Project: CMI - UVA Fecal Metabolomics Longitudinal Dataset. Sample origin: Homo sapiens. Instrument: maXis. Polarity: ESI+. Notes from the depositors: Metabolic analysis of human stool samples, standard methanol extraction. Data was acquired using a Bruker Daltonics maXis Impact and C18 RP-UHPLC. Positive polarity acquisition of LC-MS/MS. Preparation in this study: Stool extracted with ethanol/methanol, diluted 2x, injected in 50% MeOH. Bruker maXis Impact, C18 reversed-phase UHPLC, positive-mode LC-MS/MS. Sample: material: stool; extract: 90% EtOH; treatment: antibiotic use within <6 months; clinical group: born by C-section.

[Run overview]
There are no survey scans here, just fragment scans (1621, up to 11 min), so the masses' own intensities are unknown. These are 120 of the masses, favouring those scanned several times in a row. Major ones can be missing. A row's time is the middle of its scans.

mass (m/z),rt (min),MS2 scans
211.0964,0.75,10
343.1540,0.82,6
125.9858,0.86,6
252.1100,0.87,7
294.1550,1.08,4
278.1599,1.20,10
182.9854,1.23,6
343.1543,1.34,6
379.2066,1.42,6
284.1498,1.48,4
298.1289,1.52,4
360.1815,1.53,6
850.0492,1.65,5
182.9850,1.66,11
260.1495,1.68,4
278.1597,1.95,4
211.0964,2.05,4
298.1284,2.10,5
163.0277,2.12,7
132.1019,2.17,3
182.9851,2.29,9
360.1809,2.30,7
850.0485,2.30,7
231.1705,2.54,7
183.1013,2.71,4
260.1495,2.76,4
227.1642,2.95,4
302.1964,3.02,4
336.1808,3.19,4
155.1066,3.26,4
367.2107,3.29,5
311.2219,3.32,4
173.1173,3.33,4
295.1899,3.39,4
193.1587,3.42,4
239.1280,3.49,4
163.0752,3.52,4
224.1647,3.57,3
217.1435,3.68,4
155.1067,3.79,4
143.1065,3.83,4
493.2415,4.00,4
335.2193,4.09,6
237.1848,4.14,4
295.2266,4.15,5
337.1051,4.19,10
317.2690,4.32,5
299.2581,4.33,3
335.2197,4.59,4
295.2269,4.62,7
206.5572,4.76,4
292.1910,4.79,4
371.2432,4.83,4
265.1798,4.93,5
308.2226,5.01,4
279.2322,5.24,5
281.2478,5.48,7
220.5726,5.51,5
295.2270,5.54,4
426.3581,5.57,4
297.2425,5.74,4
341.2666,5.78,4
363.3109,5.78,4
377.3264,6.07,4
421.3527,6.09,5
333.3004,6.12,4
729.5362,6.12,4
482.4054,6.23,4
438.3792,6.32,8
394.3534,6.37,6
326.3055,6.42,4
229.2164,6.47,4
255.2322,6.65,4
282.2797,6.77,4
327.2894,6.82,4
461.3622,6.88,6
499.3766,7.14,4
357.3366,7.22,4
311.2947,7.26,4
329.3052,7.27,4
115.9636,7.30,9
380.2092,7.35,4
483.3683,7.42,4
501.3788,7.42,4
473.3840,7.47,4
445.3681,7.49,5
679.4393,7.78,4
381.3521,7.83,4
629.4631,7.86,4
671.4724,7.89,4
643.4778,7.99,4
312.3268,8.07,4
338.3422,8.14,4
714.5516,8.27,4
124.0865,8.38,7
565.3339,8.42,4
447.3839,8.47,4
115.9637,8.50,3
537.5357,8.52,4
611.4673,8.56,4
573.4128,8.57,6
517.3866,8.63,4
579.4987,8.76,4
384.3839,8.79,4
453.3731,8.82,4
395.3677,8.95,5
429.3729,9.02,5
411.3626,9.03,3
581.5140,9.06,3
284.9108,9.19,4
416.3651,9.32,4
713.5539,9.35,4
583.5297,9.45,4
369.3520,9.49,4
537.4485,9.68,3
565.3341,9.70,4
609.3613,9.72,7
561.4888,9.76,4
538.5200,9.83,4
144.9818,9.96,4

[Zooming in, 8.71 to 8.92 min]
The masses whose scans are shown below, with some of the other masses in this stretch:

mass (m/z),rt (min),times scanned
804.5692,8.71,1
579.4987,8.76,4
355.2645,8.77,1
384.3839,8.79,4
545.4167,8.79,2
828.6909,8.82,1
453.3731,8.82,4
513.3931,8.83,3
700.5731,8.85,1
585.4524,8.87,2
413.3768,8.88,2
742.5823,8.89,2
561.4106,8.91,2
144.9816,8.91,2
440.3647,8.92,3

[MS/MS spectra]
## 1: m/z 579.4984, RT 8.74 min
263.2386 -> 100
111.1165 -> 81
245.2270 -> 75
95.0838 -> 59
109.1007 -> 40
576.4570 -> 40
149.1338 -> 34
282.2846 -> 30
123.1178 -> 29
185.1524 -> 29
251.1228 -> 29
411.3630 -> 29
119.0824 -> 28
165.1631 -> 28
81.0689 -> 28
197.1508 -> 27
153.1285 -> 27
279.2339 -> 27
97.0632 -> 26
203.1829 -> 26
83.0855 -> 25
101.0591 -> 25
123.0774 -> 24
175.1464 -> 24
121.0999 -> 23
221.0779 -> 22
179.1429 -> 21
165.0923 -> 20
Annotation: Tentative composition C36H67O5+.

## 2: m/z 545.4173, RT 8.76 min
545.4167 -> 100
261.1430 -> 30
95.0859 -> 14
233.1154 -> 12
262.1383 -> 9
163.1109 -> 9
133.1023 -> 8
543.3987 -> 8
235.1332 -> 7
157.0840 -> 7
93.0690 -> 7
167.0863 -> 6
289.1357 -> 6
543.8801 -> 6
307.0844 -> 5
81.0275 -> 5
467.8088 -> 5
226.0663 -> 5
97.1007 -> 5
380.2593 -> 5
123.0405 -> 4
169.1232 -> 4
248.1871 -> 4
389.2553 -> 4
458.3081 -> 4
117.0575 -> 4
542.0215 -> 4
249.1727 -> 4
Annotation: By mass alone: 97.1007 C7H13+, 95.0859 C7H11+.

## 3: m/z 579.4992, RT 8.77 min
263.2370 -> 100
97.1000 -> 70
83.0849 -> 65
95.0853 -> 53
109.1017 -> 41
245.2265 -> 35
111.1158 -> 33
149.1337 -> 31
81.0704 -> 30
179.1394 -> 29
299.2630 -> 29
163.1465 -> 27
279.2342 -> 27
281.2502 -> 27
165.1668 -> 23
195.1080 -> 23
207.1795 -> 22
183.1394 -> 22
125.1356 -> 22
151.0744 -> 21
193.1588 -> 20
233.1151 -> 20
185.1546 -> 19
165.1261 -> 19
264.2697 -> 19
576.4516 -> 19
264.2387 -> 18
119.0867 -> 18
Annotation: Tentative composition C36H67O5+.

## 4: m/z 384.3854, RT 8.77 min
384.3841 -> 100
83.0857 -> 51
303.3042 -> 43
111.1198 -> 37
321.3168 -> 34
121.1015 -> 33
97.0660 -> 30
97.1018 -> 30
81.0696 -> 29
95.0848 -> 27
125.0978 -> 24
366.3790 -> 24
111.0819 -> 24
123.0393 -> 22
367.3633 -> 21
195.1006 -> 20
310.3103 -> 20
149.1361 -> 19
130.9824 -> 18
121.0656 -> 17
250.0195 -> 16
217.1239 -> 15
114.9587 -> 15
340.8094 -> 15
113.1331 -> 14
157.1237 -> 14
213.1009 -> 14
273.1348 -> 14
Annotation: Composition C24H50NO2+; not identified further. This scan alone may not settle the call.

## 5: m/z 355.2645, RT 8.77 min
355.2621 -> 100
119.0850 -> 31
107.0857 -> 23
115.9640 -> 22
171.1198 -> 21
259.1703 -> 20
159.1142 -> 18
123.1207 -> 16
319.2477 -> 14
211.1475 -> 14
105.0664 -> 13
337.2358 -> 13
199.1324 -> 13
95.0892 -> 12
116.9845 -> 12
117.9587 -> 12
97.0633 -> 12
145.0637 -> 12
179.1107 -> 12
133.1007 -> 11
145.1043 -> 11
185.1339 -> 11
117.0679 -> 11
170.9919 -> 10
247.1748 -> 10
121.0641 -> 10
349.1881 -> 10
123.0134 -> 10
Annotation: By mass alone: 133.1007 C10H13+, 121.0641 C8H9O+, 119.0850 C9H11+, 107.0857 C8H11+.

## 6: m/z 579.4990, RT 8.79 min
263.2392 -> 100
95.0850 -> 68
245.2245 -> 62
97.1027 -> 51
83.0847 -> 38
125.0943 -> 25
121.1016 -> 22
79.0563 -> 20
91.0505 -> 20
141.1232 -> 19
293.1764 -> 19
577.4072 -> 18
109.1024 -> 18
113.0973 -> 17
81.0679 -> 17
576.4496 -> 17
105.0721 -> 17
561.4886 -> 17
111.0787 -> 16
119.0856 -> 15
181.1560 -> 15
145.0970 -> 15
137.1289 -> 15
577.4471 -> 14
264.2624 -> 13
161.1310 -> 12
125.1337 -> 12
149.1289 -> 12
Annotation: Tentative composition C36H67O5+.

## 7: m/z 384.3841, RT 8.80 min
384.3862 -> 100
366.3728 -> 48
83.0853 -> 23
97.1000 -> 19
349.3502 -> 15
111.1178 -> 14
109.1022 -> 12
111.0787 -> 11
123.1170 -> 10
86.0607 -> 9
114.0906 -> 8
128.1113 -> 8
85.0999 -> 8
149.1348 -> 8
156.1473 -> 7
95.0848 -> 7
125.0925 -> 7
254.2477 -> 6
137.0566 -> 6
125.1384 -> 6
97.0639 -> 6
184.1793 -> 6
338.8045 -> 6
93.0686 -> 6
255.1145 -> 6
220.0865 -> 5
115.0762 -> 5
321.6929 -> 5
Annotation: Mass differences fit H2O to 366.3728. By mass alone: 123.1170 C9H15+, 114.0906 C6H12NO+, 95.0848 C7H11+, 83.0853 C6H11+.

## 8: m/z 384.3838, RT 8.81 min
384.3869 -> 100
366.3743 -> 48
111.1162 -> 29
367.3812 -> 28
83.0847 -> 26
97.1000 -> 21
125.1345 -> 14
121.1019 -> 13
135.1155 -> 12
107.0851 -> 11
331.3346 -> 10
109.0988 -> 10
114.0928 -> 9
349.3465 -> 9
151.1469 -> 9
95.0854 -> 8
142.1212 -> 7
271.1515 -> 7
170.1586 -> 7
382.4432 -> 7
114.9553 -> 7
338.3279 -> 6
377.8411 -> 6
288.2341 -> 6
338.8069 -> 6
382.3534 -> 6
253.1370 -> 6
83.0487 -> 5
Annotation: Mass differences fit H2O + NH3 to 349.3465. By mass alone: 111.1162 C8H15+, 107.0851 C8H11+, 95.0854 C7H11+, 83.0487 C5H7O+.

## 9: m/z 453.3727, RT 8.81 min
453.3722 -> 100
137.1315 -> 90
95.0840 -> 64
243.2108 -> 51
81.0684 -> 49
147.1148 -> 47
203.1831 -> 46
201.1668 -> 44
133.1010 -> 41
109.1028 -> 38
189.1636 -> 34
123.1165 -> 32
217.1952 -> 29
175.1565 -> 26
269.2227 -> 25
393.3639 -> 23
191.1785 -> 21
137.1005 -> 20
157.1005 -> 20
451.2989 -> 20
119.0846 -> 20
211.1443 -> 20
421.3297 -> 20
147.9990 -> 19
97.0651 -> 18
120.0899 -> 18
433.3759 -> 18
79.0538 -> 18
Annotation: Composition C31H49O2+; not identified further. Much of the strong signal is not assigned to this ion.

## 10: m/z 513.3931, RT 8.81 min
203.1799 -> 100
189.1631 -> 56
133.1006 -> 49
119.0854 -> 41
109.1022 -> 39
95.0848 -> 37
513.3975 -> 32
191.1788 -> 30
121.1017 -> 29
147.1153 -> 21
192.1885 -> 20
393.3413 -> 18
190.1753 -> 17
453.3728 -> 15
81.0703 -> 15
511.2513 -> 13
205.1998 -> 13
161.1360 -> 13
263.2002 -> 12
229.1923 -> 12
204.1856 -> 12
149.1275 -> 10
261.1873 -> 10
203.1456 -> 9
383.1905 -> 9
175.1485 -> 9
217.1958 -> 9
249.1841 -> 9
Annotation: Tentative composition C33H53O4+.

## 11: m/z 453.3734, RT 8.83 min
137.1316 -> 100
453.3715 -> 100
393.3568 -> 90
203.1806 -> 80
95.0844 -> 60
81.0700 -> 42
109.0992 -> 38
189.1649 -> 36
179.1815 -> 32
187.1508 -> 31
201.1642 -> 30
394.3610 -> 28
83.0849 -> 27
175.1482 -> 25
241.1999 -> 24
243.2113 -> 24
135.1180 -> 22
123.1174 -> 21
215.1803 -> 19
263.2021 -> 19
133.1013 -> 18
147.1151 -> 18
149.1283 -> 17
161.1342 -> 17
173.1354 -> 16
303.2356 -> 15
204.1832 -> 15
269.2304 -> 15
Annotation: Composition C31H49O2+; not identified further. This scan alone may not settle the call.

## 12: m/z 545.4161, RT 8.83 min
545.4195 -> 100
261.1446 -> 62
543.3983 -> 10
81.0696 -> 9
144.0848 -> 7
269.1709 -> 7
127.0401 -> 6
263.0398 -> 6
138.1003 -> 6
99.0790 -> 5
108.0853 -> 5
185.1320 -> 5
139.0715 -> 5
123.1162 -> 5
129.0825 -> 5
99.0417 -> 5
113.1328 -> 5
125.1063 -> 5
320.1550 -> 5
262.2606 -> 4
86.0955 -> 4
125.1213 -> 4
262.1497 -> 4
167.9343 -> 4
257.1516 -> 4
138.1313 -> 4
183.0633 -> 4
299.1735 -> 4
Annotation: By mass alone: 123.1162 C9H15+, 113.1328 C8H17+, 81.0696 C6H9+.

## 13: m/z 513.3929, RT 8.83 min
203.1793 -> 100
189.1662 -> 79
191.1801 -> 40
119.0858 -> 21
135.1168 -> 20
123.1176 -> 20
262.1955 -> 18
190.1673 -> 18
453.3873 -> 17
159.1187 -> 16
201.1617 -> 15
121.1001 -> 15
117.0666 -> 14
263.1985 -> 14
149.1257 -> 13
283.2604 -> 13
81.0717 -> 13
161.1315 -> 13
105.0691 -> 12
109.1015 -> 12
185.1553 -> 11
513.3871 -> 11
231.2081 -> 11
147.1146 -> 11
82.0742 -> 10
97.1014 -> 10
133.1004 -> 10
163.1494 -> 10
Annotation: Composition C33H53O4+; not identified further. This scan alone may not settle the call.

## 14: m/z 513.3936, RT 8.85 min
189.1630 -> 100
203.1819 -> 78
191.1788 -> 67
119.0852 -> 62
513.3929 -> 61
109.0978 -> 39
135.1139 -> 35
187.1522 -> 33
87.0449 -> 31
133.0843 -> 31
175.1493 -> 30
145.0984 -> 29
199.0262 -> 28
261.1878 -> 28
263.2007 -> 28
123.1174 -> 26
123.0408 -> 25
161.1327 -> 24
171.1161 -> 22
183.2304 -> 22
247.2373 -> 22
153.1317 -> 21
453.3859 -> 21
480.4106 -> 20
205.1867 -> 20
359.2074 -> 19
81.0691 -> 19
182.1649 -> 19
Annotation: Composition C33H53O4+; not identified further. Much of the strong signal is not assigned to this ion.

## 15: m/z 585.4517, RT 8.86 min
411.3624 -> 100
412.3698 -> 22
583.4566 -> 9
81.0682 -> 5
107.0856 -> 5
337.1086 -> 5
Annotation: Tentative composition C37H61O5+.

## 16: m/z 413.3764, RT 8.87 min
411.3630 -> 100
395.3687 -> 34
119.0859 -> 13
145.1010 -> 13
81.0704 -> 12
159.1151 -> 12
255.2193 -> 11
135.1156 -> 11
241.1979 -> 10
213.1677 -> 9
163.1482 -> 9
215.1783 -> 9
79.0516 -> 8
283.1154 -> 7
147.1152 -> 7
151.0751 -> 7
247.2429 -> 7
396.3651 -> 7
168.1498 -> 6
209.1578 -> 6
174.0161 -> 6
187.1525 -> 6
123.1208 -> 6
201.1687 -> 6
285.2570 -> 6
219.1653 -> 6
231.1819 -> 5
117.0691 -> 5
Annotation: By mass alone: 163.1482 C12H19+, 151.0751 C9H11O2+, 145.1010 C11H13+.

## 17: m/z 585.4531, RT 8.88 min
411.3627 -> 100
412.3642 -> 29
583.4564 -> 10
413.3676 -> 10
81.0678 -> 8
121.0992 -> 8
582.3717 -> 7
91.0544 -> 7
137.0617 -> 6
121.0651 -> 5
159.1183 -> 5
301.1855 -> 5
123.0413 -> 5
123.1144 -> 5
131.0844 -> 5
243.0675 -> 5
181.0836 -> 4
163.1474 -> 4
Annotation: Tentative composition C37H61O5+. This scan alone may not settle the call.

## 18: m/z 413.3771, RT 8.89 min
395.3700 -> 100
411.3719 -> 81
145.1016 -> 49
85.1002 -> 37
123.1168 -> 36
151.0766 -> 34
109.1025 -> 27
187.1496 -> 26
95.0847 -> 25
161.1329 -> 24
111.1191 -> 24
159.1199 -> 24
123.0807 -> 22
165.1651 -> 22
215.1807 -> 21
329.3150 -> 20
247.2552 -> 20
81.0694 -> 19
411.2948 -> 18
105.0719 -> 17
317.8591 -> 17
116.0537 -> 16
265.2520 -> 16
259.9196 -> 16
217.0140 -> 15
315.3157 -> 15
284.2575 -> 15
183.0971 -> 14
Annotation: By mass alone: 123.1168 C9H15+, 123.0807 C8H11O+, 81.0694 C6H9+.

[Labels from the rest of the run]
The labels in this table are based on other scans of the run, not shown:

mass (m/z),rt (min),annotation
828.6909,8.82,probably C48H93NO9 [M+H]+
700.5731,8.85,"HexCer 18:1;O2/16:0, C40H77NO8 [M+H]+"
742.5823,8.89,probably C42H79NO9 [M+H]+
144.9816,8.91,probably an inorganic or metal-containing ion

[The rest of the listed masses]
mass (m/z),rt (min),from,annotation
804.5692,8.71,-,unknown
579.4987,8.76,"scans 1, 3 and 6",tentatively C36H67O5+
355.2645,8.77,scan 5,unknown
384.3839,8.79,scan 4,probably C24H50NO2+
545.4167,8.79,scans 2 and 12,unknown
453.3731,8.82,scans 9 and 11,probably C31H49O2+ (the spectrum may be mixed)
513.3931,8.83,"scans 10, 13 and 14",tentatively C33H53O4+
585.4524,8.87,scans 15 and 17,tentatively C37H61O5+
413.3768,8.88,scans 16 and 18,unknown
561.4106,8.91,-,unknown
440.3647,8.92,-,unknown